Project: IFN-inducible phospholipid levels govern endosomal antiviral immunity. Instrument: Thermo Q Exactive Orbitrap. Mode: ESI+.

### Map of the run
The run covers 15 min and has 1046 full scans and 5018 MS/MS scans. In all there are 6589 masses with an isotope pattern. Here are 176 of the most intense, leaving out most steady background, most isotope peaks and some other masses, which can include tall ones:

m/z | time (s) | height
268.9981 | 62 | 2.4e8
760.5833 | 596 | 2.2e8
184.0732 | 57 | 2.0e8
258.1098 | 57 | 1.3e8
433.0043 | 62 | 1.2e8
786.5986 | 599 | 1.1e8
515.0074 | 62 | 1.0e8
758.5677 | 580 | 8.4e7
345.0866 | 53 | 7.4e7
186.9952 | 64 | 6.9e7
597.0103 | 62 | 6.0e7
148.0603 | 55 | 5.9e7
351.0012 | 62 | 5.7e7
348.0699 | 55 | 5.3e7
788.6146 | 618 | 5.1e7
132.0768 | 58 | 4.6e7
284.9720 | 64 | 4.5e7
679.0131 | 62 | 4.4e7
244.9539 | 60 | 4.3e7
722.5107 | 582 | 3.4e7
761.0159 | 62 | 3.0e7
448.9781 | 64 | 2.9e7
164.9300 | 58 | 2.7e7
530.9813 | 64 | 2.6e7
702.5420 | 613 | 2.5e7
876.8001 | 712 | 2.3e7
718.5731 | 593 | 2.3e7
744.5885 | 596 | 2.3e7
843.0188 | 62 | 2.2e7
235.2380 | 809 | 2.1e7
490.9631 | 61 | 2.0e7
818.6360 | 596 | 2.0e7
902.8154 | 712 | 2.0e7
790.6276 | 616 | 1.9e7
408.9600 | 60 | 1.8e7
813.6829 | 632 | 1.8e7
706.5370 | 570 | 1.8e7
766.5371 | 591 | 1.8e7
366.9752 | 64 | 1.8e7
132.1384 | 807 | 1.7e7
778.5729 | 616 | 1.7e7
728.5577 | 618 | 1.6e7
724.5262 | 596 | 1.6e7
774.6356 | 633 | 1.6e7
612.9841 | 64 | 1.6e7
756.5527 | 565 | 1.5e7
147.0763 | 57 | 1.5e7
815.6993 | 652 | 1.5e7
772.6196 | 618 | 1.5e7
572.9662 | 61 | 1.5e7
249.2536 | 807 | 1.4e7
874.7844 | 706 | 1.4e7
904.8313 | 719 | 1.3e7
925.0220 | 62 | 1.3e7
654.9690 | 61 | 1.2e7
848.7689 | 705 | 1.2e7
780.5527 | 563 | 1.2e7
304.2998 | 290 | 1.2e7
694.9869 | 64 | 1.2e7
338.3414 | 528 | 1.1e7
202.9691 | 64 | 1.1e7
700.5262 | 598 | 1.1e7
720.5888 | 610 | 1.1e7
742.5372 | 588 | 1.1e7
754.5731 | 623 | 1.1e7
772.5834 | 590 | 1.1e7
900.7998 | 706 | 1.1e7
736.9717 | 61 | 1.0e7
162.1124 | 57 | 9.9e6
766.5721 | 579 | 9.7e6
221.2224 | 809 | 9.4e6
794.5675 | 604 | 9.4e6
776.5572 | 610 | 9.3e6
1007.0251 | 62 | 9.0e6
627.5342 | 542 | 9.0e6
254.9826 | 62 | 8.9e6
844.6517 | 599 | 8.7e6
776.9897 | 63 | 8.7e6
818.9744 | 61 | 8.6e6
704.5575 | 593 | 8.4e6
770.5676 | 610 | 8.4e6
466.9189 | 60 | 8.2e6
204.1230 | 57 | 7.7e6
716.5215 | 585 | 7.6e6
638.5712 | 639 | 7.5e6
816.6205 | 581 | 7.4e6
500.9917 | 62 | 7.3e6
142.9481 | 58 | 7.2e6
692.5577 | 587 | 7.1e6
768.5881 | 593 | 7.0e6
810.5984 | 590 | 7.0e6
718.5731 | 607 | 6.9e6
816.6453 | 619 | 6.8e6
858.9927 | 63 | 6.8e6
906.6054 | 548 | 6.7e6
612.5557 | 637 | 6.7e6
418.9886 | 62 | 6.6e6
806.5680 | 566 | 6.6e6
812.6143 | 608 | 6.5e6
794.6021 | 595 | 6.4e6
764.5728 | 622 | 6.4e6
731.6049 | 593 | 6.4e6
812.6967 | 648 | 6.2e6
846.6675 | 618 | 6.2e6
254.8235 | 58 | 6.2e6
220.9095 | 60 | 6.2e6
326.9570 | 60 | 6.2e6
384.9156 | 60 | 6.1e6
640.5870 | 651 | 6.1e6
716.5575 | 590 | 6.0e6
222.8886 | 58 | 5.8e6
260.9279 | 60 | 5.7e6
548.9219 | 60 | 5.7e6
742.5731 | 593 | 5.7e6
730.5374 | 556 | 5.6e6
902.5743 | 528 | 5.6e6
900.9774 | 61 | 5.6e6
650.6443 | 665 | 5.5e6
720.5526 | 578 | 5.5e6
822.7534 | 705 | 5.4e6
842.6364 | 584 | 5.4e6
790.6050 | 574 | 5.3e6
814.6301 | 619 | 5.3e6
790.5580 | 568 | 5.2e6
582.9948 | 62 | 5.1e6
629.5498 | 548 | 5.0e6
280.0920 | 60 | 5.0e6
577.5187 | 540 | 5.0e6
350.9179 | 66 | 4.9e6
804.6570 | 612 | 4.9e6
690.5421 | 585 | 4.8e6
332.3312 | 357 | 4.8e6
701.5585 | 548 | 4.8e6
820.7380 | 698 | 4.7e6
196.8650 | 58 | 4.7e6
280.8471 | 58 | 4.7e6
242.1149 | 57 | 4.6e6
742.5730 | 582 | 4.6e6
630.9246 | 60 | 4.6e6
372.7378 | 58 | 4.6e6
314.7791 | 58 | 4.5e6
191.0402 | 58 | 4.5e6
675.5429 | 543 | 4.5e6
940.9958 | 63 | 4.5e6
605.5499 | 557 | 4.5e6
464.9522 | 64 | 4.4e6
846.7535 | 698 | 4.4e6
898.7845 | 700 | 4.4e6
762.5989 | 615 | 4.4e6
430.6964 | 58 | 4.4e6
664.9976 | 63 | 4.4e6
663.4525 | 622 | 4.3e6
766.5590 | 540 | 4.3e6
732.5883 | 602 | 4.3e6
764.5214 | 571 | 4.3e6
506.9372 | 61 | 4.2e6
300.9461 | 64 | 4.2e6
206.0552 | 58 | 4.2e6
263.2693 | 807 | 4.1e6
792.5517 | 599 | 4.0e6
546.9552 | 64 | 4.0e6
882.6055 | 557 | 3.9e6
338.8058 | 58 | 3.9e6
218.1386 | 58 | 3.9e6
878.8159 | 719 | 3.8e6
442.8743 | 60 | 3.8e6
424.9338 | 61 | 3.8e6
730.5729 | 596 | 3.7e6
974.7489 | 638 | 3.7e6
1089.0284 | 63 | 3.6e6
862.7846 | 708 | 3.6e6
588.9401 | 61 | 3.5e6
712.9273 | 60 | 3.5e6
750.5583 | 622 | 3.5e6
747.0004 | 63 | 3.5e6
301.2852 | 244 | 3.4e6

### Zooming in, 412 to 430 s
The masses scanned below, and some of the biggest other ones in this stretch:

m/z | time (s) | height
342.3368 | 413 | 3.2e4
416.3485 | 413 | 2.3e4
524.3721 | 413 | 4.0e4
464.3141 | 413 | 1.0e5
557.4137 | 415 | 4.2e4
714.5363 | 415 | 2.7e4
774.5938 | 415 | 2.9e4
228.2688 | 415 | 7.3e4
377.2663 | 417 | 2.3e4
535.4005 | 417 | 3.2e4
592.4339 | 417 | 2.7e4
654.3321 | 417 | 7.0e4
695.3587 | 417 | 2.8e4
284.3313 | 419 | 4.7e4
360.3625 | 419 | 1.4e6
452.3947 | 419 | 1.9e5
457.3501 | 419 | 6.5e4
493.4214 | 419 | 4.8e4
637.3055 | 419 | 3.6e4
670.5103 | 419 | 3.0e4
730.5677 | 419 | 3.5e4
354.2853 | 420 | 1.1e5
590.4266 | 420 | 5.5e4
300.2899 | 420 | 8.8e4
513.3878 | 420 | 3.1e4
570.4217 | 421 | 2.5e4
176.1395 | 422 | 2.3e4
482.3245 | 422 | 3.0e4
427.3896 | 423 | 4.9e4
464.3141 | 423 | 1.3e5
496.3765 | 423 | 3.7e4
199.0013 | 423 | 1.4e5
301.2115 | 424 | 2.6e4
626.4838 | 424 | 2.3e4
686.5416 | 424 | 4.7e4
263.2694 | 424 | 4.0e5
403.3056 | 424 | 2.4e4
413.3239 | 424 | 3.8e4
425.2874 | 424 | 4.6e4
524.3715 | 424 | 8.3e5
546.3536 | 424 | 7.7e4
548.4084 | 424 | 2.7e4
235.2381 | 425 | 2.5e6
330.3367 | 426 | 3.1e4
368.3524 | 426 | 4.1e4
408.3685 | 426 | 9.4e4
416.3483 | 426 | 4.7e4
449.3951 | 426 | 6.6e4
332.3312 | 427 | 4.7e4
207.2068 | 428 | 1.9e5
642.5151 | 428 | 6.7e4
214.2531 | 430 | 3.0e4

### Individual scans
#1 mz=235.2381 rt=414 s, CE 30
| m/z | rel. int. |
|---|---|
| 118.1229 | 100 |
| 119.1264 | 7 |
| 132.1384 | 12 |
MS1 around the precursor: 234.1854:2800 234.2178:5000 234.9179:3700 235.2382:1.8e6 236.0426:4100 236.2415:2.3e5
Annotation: Ion formula probably C12H31N2O2+. The call may need more than this one scan.
Assigned peaks:
- 118.1229 C6H16NO+ (loss of C6H15NO)
- 132.1384 C7H18NO+ (loss of C5H13NO)

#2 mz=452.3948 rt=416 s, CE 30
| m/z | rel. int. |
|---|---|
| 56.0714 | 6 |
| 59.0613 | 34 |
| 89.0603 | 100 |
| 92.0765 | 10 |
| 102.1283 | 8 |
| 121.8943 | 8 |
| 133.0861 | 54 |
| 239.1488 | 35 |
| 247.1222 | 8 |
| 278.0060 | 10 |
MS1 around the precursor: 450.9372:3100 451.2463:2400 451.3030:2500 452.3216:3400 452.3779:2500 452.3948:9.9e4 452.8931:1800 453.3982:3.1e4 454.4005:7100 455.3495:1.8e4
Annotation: [M+NH4]+ of C24H50O6; a weak lead is CCCCCCCCCCCCCCOCCOCCOCCOCCOCCO or something close to it. Class: Organooxygen compounds.
Assigned peaks:
- 239.1488 C10H23O6+

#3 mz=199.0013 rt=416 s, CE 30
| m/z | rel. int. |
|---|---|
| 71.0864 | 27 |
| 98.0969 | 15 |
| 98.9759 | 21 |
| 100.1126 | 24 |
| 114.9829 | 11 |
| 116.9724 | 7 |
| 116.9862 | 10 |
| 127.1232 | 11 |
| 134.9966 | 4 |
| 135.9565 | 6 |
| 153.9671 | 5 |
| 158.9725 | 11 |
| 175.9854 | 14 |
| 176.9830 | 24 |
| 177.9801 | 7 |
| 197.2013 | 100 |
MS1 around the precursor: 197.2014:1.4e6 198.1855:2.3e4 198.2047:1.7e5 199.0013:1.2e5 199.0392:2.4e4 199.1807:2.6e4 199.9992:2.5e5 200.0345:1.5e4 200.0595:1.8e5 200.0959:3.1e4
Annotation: No confident formula. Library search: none. The spectrum may be mixed.

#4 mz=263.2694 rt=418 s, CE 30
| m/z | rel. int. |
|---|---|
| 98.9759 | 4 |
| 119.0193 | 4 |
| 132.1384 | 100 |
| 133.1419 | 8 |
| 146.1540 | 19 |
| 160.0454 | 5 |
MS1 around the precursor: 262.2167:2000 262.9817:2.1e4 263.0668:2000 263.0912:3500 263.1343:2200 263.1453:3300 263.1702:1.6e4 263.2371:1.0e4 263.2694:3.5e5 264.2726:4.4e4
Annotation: Ion C14H35N2O2+, likely [2M+H]+ of C7H17NO; structure open. Another ion of the same compound would help confirm this.
Assigned peaks:
- 132.1384 C7H18NO+ (loss of C7H17NO)
- 146.1540 C8H20NO+ (loss of C6H15NO)

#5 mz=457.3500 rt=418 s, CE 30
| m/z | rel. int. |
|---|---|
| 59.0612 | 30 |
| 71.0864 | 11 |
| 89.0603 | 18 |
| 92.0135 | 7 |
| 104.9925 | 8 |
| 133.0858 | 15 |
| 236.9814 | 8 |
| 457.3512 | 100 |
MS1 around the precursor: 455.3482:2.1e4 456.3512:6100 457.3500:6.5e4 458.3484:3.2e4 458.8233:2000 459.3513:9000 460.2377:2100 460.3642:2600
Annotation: Elutes with scan 2, and the two masses fit one molecule, C24H50O6, as [M+NH4]+ there and [M+Na]+ here. That would make the ion C24H50NaO6+.

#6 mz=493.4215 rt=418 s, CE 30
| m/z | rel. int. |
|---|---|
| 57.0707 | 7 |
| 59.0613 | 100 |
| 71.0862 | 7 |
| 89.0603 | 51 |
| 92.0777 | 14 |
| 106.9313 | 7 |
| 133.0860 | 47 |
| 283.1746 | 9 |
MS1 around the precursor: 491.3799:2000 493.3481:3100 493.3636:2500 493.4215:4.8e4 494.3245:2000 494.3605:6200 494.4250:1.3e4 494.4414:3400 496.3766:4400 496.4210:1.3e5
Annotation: Ion formula probably C26H57N2O6+. Another ion of the same compound would help confirm this.
Assigned peaks:
- 57.0707 C4H9+
- 59.0613 C2H7N2+
- 71.0862 C5H11+

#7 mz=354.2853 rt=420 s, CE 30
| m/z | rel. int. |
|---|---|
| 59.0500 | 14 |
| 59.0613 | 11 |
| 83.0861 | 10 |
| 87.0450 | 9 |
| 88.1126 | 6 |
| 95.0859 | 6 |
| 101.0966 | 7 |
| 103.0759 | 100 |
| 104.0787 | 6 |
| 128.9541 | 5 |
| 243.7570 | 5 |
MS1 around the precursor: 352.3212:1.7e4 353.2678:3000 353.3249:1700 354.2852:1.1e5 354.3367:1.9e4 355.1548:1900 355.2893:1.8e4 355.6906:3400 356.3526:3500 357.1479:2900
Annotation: Ion C17H40NO6+, likely [M+NH4]+ of C17H36O6; structure open. This scan alone may not settle the call.
Assigned peaks:
- 59.0500 C3H7O+
- 83.0861 C6H11+
- 87.0450 C4H7O2+
- 95.0859 C7H11+
- 101.0966 C6H13O+
- 103.0759 C5H11O2+
Structure candidates for C17H36O6 [M+NH4]+, most likely first:
- 38% CCCCOCCOCCOCOCCOCCOCCCC
- 62% something else

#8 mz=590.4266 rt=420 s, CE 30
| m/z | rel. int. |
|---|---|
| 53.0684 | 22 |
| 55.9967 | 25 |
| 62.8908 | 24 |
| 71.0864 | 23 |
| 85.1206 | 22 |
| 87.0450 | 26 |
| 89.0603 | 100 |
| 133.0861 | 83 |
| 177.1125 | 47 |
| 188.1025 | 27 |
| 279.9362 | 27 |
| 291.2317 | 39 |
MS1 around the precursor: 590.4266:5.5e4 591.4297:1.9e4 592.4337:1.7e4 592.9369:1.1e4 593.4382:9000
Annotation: Tentatively CCCCCCCCCc1ccc(OCCOCCOCCOCCOCCOCCOCCOCCO)cc1 (C31H56O9, [M+NH4]+).
Assigned peaks:
- 71.0864 C5H11+
- 87.0450 C4H7O2+
- 291.2317 C19H31O2+
Structure candidates for C31H56O9 [M+NH4]+, most likely first:
- 66% CCCCCCCCCc1ccc(OCCOCCOCCOCCOCCOCCOCCOCCO)cc1
- 34% something else

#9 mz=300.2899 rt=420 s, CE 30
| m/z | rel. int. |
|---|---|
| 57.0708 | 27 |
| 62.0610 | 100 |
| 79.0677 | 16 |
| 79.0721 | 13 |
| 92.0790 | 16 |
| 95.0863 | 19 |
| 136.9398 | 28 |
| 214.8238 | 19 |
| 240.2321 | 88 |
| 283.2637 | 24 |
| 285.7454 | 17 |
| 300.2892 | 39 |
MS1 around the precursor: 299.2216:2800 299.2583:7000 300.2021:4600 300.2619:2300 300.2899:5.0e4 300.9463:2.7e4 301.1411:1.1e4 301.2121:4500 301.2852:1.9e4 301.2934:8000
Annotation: N-acylethanolamine; NAE 16:0; C18H37NO2; [M+H]+.
Assigned peaks:
- 57.0708 C4H9+
- 62.0610 C2H8NO+
- 95.0863 C7H11+
- 240.2321 C15H30NO+ (loss of C3H8O)
- 283.2637 C18H35O2+ (loss of NH3)
- 300.2892 C18H38NO2+ precursor

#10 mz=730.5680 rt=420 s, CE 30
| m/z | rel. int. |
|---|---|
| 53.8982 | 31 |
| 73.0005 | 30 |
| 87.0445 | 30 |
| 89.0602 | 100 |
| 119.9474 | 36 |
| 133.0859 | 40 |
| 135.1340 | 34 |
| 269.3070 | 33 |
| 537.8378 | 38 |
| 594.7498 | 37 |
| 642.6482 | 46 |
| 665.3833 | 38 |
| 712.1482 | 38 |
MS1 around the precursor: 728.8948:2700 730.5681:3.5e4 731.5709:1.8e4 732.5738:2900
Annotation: Ion formula probably C37H80NO12+. Much of the strong signal is not assigned to this ion.

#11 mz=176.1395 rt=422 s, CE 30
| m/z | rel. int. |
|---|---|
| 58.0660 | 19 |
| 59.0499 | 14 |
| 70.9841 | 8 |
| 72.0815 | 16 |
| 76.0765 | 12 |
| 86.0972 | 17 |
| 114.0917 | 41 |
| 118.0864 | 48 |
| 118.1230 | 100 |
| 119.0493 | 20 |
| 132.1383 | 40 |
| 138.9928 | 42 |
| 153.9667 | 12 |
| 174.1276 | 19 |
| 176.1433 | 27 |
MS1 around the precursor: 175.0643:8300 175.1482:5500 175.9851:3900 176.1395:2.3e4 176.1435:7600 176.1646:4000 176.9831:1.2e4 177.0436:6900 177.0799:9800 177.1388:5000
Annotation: Small ions: 132.1383 C7H18NO+, 118.1230 C6H16NO+, 118.0864 C5H12NO2+, 114.0917 C6H12NO+, 86.0972 C5H12N+, 76.0765 C3H10NO+, 72.0815 C4H10N+, 59.0499 C3H7O+, 58.0660 C3H8N+. Often a marker: 86.0972 (leucine or isoleucine immonium); isomers are possible. No confident formula. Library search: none.

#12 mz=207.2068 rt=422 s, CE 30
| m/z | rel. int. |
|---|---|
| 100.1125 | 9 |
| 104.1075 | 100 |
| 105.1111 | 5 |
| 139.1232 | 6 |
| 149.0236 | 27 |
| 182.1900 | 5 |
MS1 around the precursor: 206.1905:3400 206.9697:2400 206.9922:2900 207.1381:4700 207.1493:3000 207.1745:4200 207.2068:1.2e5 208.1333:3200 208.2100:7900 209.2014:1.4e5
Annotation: Ion formula probably C10H27N2O2+. The call may need more than this one scan.
Assigned peaks:
- 100.1125 C6H14N+
- 104.1075 C5H14NO+ (loss of C5H13NO)

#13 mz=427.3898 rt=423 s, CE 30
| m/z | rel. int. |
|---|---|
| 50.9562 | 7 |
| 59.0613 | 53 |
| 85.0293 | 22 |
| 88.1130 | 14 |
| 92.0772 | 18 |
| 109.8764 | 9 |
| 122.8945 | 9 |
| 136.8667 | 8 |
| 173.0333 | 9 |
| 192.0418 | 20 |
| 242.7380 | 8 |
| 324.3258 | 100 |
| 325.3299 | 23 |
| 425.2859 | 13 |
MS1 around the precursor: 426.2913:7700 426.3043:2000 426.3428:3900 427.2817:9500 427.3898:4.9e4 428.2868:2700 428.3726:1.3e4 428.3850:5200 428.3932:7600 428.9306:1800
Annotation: Small ions: 88.1130 C5H14N+, 85.0293 C4H5O2+, 59.0613 C2H7N2+. No confident formula. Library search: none.

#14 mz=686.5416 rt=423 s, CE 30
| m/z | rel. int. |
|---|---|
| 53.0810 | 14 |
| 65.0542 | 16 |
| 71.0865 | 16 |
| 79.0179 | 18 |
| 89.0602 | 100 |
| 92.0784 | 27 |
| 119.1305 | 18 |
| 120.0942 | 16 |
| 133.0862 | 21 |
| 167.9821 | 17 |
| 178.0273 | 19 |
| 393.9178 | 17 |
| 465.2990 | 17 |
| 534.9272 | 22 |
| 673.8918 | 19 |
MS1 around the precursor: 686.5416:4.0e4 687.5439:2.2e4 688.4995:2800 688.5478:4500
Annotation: Ion formula probably C35H76NO11+.
Assigned peaks:
- 71.0865 C5H11+
- 79.0179 C5H3O+
- 89.0602 C4H9O2+
- 120.0942 C9H12+•
- 133.0862 C6H13O3+
- 178.0273 C9H6O4+•
Structure candidates for C35H72O11 [M+NH4]+, most likely first:
- 16% CCCCCCCCCCCCCCCOCCOCCOCCOCCOCCOCCOCCOCCOCCOCCO
- 84% something else

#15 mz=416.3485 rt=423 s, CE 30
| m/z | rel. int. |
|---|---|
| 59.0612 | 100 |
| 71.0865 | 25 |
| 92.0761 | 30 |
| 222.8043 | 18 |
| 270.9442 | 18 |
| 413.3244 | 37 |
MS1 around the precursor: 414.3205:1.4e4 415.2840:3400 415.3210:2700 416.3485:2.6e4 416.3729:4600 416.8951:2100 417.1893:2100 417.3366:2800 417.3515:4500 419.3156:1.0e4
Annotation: Small ions: 71.0865 C5H11+, 59.0612 C2H7N2+. No confident formula. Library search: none.

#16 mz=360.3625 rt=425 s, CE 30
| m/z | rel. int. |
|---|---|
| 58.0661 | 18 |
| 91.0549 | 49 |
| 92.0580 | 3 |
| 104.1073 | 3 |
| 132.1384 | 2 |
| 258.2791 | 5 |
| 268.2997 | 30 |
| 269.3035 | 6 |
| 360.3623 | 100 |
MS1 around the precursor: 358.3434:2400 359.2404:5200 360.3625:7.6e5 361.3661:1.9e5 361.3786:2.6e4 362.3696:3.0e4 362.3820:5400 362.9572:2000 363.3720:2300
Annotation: [M]+ of C25H46N: Cetalkonium, CCCCCCCCCCCCCCCC[N+](C)(C)Cc1ccccc1, or an isomer much like it.
Assigned peaks:
- 58.0661 C3H8N+
- 91.0549 C7H7+
- 360.3623 C25H46N+ precursor

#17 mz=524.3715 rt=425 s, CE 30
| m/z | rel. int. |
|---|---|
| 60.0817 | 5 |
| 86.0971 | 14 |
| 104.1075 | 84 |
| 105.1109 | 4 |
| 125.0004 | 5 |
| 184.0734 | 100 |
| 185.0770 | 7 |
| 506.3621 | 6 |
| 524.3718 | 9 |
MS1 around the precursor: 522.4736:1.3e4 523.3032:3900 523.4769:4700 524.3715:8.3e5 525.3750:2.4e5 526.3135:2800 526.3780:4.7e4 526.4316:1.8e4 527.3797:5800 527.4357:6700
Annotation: Level 3: LPC 18:0 | C26H54NO7P | [M+H]+.
Assigned peaks:
- 60.0817 C3H10N+
- 86.0971 C5H12N+
- 104.1075 C5H14NO+
- 125.0004 C2H6O4P+
- 184.0734 C5H15NO4P+
- 506.3621 C26H53NO6P+ (loss of H2O)
- 524.3718 C26H55NO7P+ precursor

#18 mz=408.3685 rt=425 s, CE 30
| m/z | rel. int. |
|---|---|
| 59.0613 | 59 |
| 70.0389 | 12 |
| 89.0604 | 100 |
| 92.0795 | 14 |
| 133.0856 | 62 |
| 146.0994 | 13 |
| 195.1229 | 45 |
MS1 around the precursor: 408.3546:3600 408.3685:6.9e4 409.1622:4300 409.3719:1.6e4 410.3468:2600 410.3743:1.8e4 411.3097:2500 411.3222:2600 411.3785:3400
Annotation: [M+NH4]+ of C22H46O5; a weak lead is 2-[2-[2-(2-tetradecoxyethoxy)ethoxy]ethoxy]ethanol, CCCCCCCCCCCCCCOCCOCCOCCOCCO or something close to it. This scan alone may not settle the call.
Assigned peaks:
- 195.1229 C8H19O5+

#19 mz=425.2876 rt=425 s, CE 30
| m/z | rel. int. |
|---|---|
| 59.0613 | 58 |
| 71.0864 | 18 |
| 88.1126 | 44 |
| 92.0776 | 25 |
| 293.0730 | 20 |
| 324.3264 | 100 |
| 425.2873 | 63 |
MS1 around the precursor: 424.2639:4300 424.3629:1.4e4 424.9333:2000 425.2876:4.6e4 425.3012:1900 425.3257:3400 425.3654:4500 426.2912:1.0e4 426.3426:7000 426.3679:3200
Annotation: Composition C22H42NaO6+; not identified further. Another ion of the same compound would help confirm this. Much of the strong signal is not assigned to this ion.

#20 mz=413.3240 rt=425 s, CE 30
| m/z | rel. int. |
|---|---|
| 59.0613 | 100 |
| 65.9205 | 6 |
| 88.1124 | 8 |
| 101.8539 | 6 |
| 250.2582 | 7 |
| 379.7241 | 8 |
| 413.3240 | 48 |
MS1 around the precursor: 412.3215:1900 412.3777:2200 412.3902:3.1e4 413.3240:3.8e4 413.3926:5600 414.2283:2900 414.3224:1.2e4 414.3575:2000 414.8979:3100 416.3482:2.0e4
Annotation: Elutes with scan 18, and the two masses fit one molecule, C22H46O5, as [M+NH4]+ there and [M+Na]+ here. So this ion is probably C22H46NaO5+.

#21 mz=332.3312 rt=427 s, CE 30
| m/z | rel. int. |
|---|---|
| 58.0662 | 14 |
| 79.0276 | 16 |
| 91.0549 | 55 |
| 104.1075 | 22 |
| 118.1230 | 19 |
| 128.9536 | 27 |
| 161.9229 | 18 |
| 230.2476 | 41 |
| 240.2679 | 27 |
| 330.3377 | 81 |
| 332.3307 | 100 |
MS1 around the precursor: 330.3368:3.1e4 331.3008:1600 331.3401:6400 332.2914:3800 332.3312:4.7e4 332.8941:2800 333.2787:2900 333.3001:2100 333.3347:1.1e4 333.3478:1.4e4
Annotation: Composition C23H42N+; not identified further. Much of the strong signal is not assigned to this ion.

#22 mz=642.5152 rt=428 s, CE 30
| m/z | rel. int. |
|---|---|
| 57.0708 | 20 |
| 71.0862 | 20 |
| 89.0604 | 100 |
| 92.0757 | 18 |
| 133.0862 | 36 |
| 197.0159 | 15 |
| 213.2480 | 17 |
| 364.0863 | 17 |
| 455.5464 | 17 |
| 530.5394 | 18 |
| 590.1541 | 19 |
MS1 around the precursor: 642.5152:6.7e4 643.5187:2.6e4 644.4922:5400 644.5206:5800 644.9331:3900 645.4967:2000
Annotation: Ion C33H72NO10+, likely [M+NH4]+ of C33H68O10; structure open. Class: Organooxygen compounds. This scan alone may not settle the call.
Assigned peaks:
- 57.0708 C4H9+
- 71.0862 C5H11+
- 89.0604 C4H9O2+
- 133.0862 C6H13O3+
Structure candidates for C33H68O10 [M+NH4]+, most likely first:
- 43% CCCCCCCCCCCCCCCOCCOCCOCCOCCOCCOCCOCCOCCOCCO
- 57% something else

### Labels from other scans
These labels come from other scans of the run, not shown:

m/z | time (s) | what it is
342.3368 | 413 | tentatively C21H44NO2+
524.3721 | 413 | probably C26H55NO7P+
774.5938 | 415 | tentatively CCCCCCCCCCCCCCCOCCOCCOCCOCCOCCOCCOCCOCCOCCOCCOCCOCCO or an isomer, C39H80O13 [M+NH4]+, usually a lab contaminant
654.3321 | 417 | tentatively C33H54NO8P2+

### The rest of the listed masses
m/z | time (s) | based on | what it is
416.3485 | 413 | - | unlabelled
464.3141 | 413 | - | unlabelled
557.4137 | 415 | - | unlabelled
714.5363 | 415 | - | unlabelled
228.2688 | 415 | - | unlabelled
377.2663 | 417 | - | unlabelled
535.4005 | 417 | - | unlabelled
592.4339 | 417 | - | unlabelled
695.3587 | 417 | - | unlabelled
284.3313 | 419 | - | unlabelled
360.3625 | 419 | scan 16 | Cetalkonium or an isomer, C25H46N [M]+, usually a lab contaminant
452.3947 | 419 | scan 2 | tentatively CCCCCCCCCCCCCCOCCOCCOCCOCCOCCO or an isomer, C24H50O6 [M+NH4]+, usually a lab contaminant
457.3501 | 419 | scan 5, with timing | probably [M+Na]+ of the molecule that gives 452.3947 (tentatively CCCCCCCCCCCCCCOCCOCCOCCOCCOCCO or an isomer), usually a lab contaminant
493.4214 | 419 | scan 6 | tentatively C26H57N2O6+
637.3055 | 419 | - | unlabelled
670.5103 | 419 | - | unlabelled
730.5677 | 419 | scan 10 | tentatively C37H80NO12+ (the spectrum may be mixed)
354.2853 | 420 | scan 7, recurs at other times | probably C17H36O6 [M+NH4]+ (perhaps background, or a peak's tail)
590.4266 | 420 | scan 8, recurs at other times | tentatively CCCCCCCCCc1ccc(OCCOCCOCCOCCOCCOCCOCCOCCO)cc1, C31H56O9 [M+NH4]+, usually a lab contaminant (perhaps background, or a peak's tail)
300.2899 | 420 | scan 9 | NAE 16:0, C18H37NO2 [M+H]+
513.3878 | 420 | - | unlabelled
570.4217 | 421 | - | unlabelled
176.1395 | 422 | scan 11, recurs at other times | unlabelled (perhaps background, or a peak's tail)
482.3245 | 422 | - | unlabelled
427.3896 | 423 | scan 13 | unlabelled
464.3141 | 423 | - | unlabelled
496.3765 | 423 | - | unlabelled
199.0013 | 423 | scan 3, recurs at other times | unlabelled (perhaps background, or a peak's tail)
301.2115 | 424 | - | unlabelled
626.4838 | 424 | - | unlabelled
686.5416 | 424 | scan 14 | tentatively C35H76NO11+
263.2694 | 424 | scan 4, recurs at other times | probably C7H17NO [2M+H]+ (perhaps background, or a peak's tail)
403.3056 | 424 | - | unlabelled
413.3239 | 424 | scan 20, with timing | probably [M+Na]+ of the molecule that gives 408.3685 (C22H46O5), usually a lab contaminant
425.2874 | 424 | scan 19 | probably C22H42NaO6+ (the spectrum may be mixed)
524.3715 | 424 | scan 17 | LPC 18:0, C26H54NO7P [M+H]+
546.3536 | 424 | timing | probably [M+Na]+ of the molecule that gives 524.3715 (LPC 18:0)
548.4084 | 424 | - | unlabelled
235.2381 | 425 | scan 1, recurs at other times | tentatively C12H31N2O2+ (perhaps background, or a peak's tail)
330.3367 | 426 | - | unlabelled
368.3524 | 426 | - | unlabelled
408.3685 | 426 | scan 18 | tentatively 2-[2-[2-(2-tetradecoxyethoxy)ethoxy]ethoxy]ethanol or an isomer, C22H46O5 [M+NH4]+, usually a lab contaminant
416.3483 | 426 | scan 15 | unlabelled
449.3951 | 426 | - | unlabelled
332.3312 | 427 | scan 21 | probably C23H42N+ (the spectrum may be mixed)
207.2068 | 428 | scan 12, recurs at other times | tentatively C10H27N2O2+ (perhaps background, or a peak's tail)
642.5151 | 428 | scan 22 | probably C33H68O10 [M+NH4]+
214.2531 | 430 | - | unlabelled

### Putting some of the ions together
- At 419 s, 2 masses probably come from one molecule, tentatively CCCCCCCCCCCCCCOCCOCCOCCOCCOCCO or an isomer (C24H50O6), usually a lab contaminant: 452.3947 [M+NH4]+ and 457.3501 [M+Na]+.
- At 424 s, 2 masses probably come from one molecule, LPC 18:0 (C26H54NO7P): 524.3715 [M+H]+ and 546.3536 [M+Na]+.
- At 426 s, 2 masses probably come from one molecule, tentatively 2-[2-[2-(2-tetradecoxyethoxy)ethoxy]ethoxy]ethanol or an isomer (C22H46O5), usually a lab contaminant: 408.3685 [M+NH4]+ and 413.3239 [M+Na]+.